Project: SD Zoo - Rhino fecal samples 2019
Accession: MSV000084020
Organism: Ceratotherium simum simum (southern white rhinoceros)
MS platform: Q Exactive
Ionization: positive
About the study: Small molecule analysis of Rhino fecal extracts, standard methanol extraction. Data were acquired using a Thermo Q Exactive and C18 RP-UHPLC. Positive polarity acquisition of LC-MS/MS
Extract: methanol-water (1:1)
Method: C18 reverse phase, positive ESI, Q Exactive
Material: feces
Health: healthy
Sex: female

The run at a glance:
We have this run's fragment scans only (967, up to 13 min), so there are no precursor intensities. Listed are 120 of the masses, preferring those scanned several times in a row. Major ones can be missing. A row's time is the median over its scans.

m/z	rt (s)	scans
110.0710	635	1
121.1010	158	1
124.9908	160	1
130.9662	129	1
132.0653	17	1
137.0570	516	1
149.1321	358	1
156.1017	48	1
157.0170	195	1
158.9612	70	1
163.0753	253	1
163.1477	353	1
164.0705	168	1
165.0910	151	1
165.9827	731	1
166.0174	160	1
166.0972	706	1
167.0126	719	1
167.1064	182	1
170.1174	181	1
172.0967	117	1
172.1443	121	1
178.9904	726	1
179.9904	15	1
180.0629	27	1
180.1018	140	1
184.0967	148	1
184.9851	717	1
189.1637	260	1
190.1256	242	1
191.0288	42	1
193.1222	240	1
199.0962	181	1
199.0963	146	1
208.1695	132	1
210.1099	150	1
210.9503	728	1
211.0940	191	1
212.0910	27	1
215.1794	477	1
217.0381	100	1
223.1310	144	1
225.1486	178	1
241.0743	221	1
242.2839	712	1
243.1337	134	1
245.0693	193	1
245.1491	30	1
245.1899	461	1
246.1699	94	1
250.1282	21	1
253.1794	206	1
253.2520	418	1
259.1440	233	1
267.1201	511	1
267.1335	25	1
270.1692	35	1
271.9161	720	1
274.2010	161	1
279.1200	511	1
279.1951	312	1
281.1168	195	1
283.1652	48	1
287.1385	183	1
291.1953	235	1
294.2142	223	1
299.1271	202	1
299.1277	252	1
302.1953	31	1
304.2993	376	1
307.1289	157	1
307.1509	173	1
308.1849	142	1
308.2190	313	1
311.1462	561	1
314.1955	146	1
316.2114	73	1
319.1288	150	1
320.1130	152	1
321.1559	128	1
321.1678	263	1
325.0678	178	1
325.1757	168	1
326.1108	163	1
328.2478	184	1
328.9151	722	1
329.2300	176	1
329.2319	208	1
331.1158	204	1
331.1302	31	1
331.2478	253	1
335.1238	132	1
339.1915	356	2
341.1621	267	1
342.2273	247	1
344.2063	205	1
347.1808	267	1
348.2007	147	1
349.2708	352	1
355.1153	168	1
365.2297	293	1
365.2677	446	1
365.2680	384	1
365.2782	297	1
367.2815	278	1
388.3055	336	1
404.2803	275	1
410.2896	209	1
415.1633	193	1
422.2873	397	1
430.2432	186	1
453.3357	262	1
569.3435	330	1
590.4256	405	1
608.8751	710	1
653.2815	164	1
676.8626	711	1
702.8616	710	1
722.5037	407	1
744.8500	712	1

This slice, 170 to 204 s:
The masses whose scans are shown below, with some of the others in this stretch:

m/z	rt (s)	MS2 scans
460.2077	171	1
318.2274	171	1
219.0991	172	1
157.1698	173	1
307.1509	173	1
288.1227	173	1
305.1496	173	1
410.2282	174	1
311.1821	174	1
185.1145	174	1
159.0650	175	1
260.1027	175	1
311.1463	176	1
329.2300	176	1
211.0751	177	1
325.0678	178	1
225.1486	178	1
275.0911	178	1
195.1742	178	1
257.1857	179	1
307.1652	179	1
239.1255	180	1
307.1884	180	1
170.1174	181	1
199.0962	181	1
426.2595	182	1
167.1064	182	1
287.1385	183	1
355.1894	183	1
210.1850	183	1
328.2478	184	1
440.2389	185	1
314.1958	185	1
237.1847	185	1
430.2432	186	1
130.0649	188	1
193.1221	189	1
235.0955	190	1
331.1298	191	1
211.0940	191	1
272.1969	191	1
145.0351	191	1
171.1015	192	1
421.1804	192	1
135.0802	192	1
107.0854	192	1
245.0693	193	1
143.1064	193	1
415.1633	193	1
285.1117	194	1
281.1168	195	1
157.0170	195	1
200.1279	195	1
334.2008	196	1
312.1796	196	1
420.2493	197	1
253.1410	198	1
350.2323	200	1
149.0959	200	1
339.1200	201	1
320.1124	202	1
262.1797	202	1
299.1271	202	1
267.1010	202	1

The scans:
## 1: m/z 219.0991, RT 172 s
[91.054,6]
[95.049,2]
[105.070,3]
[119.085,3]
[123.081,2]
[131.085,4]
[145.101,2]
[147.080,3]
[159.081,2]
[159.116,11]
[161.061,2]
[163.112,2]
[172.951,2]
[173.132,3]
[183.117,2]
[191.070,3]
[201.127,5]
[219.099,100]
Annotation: Tentative composition C11H16NaO3+.

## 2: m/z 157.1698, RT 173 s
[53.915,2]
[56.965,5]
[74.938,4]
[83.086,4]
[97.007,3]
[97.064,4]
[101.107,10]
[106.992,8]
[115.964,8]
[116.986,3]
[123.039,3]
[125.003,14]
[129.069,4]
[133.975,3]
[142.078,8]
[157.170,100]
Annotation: Mass differences fit C4H8 to 101.107. Fragments with one fitting formula: 101.107 C5H13N2+, 83.086 C6H11+.

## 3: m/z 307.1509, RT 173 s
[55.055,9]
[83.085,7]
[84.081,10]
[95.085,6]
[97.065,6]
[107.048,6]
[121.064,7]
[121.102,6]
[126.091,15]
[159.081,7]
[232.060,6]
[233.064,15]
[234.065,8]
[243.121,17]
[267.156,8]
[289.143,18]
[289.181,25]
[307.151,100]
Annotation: Fragments with one fitting formula: 126.091 C7H12NO+, 121.064 C8H9O+, 97.065 C6H9O+, 95.085 C7H11+, 84.081 C5H10N+, 83.085 C6H11+, 55.055 C4H7+. Often a marker: 84.081 (lysine or pipecolate immonium); isomers are possible.

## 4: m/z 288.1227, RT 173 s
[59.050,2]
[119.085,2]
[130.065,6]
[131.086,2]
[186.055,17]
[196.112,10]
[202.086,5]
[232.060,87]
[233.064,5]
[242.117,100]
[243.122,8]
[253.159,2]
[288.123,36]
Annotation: C16H18NO4+; most likely C16H17NO4 as [M+H]+. No structure assigned. Confidence 0.96.
Peaks:
130.065 C9H8N+
186.055 C11H8NO2+
196.112 C14H14N+
202.086 C12H12NO2+
232.060 C12H10NO4+
242.117 C15H16NO2+
288.123 C16H18NO4+ precursor

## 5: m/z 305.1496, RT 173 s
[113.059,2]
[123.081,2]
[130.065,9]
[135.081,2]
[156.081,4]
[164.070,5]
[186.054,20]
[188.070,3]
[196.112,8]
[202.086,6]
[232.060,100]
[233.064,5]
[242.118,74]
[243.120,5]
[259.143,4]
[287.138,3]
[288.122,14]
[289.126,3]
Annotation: Elutes with scan 4, and the two masses fit one molecule, C16H17NO4, as [M+H]+ there and [M+NH4]+ here. That would make the ion C16H21N2O4+.
Peaks:
130.065 C9H8N+
164.070 C9H10NO2+
186.054 C11H8NO2+
196.112 C14H14N+
202.086 C12H12NO2+
232.060 C12H10NO4+
242.118 C15H16NO2+
288.122 C16H18NO4+

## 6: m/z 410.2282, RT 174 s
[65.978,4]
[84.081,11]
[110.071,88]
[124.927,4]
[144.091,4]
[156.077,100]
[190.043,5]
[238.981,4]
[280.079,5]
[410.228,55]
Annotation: Tentative composition C20H32N3O6+. Confidence 0.60. Likely class: Carboxylic acids and derivatives.
Peaks:
84.081 C5H10N+
110.071 C5H8N3+
156.077 C6H10N3O2+
410.228 C20H32N3O6+ precursor

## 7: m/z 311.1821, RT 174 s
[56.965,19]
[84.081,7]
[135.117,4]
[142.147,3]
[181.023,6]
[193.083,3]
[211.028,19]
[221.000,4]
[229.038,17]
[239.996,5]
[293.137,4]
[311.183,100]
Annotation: Fragments with one fitting formula: 135.117 C10H15+, 84.081 C5H10N+. Often a marker: 84.081 (lysine or pipecolate immonium); isomers are possible.

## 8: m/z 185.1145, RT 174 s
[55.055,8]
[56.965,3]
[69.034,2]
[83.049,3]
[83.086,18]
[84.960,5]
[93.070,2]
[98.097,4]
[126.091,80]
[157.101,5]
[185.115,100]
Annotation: Tentative composition C8H18NaO3+. Another ion of the same compound would help confirm this.

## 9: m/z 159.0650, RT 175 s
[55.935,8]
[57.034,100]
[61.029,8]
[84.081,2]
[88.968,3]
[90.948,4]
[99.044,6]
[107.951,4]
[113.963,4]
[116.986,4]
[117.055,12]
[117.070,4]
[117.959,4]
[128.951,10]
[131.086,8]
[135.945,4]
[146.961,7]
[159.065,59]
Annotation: Tentative composition C7H11O4+. May be an in-source fragment. Confidence 0.82.
Peaks:
57.034 C3H5O+
61.029 C2H5O2+
99.044 C5H7O2+
117.055 C5H9O3+
159.065 C7H11O4+ precursor

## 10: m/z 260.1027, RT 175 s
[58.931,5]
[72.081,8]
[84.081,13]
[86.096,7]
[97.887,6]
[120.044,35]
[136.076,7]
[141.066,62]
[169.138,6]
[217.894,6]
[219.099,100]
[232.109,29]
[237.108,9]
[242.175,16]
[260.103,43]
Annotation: Mass differences fit CO to 232.109. Fragments with one fitting formula: 141.066 C6H9N2O2+, 86.096 C5H12N+, 84.081 C5H10N+.

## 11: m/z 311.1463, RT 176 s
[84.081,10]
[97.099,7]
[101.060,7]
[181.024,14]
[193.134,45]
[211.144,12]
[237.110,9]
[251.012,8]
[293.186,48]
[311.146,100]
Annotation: Fragments with one fitting formula: 101.060 C5H9O2+, 84.081 C5H10N+. Often a marker: 84.081 (lysine or pipecolate immonium); isomers are possible.

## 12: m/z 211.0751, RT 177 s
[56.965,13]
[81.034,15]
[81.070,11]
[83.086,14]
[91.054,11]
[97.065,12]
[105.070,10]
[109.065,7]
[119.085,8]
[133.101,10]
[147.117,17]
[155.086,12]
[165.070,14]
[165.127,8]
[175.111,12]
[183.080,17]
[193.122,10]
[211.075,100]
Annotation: Mass differences fit CO to 183.080, CH2O2 to 165.070. Fragments with one fitting formula: 155.086 C12H11+, 133.101 C10H13+, 105.070 C8H9+, 91.054 C7H7+, 83.086 C6H11+, 81.034 C5H5O+. Often a marker: 91.054 (benzyl or tropylium); isomers are possible.

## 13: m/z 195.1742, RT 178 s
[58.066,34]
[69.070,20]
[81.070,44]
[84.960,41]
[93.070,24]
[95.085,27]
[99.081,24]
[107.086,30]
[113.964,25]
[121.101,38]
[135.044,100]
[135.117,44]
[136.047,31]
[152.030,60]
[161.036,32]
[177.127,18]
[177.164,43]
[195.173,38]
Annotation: Composition C13H23O+; not identified further.

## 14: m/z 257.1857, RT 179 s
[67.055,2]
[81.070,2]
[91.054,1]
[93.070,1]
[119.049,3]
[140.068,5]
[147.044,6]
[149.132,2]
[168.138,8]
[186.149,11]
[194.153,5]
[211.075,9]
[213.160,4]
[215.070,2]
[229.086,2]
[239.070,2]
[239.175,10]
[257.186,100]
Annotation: Composition C13H25N2O3+; not identified further. Confidence 0.91.
Peaks:
67.055 C5H7+
81.070 C6H9+
91.054 C7H7+
93.070 C7H9+
119.049 C8H7O+
149.132 C11H17+
168.138 C10H18NO+
186.149 C10H20NO2+
194.153 C12H20NO+
213.160 C11H21N2O2+
239.175 C13H23N2O2+
257.186 C13H25N2O3+ precursor

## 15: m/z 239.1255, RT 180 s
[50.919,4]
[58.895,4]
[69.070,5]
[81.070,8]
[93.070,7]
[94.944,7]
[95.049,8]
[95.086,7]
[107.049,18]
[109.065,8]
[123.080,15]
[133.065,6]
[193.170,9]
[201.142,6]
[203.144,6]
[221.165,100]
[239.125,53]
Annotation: Tentative composition C11H20NaO4+. This scan alone may not settle the call.

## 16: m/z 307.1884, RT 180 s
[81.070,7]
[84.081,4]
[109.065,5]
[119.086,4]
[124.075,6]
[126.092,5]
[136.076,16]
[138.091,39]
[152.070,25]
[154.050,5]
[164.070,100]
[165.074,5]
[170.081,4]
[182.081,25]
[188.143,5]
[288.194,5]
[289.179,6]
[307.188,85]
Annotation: Fragments with one fitting formula: 81.070 C6H9+.

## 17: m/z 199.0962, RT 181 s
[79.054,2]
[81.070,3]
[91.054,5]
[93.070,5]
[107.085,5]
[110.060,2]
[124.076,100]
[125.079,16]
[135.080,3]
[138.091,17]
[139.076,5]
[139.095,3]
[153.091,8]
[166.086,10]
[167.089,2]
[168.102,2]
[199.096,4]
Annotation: C10H15O4+; most likely C10H14O4 as [M+H]+. No structure assigned. Much of the strong signal is not assigned to this ion.

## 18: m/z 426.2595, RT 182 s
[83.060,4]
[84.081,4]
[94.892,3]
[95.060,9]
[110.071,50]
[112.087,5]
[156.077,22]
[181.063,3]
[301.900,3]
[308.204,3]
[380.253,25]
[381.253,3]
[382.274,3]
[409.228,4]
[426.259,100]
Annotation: C21H36N3O6+; most likely C21H35N3O6 as [M+H]+. No structure assigned. Confidence 0.88. Likely class: Carboxylic acids and derivatives.
Peaks:
83.060 C4H7N2+
84.081 C5H10N+
95.060 C5H7N2+
110.071 C5H8N3+
112.087 C5H10N3+
156.077 C6H10N3O2+
426.259 C21H36N3O6+ precursor

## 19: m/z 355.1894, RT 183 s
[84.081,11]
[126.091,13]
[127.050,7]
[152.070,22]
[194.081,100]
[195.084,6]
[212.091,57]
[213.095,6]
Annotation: Fragments with one fitting formula: 152.070 C8H10NO2+, 127.050 C5H7N2O2+, 126.091 C7H12NO+, 84.081 C5H10N+. Formula candidates: C14H31N2O6S+ 0.14.

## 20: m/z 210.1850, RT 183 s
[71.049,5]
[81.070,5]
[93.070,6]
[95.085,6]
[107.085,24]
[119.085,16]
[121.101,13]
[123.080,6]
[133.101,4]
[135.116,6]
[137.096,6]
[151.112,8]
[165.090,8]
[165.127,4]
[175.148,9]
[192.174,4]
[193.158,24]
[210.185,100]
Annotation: Composition C13H24NO+; not identified further. Confidence 0.99.
Peaks:
71.049 C4H7O+
81.070 C6H9+
93.070 C7H9+
95.085 C7H11+
107.085 C8H11+
121.101 C9H13+
123.080 C8H11O+
133.101 C10H13+
135.116 C10H15+
137.096 C9H13O+
151.112 C10H15O+
165.127 C11H17O+
175.148 C13H19+
192.174 C13H22N+
193.158 C13H21O+
210.185 C13H24NO+ precursor

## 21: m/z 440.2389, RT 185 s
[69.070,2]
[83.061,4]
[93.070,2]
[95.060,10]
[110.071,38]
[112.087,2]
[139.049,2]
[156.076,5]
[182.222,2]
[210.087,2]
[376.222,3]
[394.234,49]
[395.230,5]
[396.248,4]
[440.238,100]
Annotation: C21H34N3O7+; most likely C21H33N3O7 as [M+H]+. No structure assigned. Confidence 0.85.
Peaks:
83.061 C4H7N2+
95.060 C5H7N2+
110.071 C5H8N3+
112.087 C5H10N3+
156.076 C6H10N3O2+
210.087 C9H12N3O3+
376.222 C20H30N3O4+
394.234 C20H32N3O5+
396.248 C20H34N3O5+
440.238 C21H34N3O7+ precursor

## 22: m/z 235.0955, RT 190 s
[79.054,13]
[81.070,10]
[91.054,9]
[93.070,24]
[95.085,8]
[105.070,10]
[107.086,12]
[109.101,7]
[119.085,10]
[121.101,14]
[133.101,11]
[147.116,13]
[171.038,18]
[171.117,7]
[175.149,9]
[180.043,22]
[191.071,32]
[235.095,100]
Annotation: C13H15O4+; most likely C13H14O4 as [M+H]+. No structure assigned. This scan alone may not settle the call. Confidence 0.80.
Peaks:
79.054 C6H7+
81.070 C6H9+
91.054 C7H7+
93.070 C7H9+
95.085 C7H11+
105.070 C8H9+
107.086 C8H11+
119.085 C9H11+
121.101 C9H13+
133.101 C10H13+
147.116 C11H15+
191.071 C11H11O3+
235.095 C13H15O4+ precursor

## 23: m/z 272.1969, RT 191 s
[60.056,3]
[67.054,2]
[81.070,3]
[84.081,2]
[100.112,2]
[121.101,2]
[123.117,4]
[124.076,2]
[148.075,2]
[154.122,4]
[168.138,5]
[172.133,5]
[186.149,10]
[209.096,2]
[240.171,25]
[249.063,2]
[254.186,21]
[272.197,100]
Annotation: Formula only (level 4): C13H25N3O3, [M+H]+.
Peaks:
67.054 C5H7+
81.070 C6H9+
84.081 C5H10N+
100.112 C6H14N+
121.101 C9H13+
123.117 C9H15+
124.076 C7H10NO+
148.075 C9H10NO+
154.122 C9H16NO+
168.138 C10H18NO+
172.133 C9H18NO2+
186.149 C10H20NO2+
240.171 C12H22N3O2+
254.186 C13H24N3O2+
272.197 C13H26N3O3+ precursor

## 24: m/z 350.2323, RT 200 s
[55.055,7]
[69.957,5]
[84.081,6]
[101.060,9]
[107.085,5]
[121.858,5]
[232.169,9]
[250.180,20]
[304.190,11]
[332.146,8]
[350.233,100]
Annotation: Composition C20H32NO4+; not identified further. Confidence 0.99.
Peaks:
55.055 C4H7+
84.081 C5H10N+
101.060 C5H9O2+
107.085 C8H11+
232.169 C15H22NO+
250.180 C15H24NO2+
304.190 C18H26NO3+
350.233 C20H32NO4+ precursor

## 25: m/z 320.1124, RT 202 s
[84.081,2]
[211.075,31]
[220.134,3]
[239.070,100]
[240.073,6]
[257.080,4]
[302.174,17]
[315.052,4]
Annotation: C16H18NO6+; most likely C16H14O6 as [M+NH4]+. No structure assigned. Confidence 0.95.
Peaks:
211.075 C14H11O2+
239.070 C15H11O3+

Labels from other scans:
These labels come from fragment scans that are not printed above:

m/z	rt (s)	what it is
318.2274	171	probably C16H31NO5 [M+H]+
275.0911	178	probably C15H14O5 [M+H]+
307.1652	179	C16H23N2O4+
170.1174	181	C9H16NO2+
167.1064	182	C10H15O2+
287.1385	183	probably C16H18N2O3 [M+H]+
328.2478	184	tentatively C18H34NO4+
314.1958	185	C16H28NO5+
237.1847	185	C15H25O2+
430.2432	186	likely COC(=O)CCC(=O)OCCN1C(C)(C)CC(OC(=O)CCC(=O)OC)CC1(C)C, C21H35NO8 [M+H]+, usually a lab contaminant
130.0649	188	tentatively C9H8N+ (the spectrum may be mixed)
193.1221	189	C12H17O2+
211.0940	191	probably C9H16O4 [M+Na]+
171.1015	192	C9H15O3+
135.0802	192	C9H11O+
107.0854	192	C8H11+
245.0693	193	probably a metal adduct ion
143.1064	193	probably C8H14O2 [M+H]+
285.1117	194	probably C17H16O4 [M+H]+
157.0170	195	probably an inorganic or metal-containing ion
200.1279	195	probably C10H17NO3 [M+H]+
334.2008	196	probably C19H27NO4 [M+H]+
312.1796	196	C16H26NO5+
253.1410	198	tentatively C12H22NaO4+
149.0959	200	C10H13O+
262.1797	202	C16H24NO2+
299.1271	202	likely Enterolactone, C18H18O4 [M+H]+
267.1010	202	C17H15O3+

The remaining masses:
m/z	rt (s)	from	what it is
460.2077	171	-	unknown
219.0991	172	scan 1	tentatively C11H16NaO3+
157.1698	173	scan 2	unknown
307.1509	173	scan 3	unknown
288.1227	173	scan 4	probably C16H17NO4 [M+H]+
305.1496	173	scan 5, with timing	probably [M+NH4]+ of the molecule that gives 288.1227 (C16H17NO4)
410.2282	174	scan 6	tentatively C20H32N3O6+
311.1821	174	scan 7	unknown
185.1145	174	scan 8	tentatively C8H18NaO3+
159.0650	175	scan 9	tentatively C7H11O4+
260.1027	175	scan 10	unknown
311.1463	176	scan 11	unknown
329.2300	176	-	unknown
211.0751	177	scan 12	unknown
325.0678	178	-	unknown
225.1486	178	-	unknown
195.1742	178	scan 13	probably C13H23O+
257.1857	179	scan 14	C13H25N2O3+
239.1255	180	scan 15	tentatively C11H20NaO4+
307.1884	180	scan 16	unknown
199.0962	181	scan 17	probably C10H14O4 [M+H]+ (the spectrum may be mixed)
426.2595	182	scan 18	probably C21H35N3O6 [M+H]+
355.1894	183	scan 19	unknown
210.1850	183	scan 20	C13H24NO+
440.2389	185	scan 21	probably C21H33N3O7 [M+H]+
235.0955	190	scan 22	probably C13H14O4 [M+H]+
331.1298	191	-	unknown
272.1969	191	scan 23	probably C13H25N3O3 [M+H]+
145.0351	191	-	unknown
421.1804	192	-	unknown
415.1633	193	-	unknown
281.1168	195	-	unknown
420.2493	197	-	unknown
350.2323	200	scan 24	C20H32NO4+
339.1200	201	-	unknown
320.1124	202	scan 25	probably C16H14O6 [M+NH4]+

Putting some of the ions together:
- At 173 s, 2 masses probably come from one molecule, C16H17NO4: 288.1227 [M+H]+ and 305.1496 [M+NH4]+.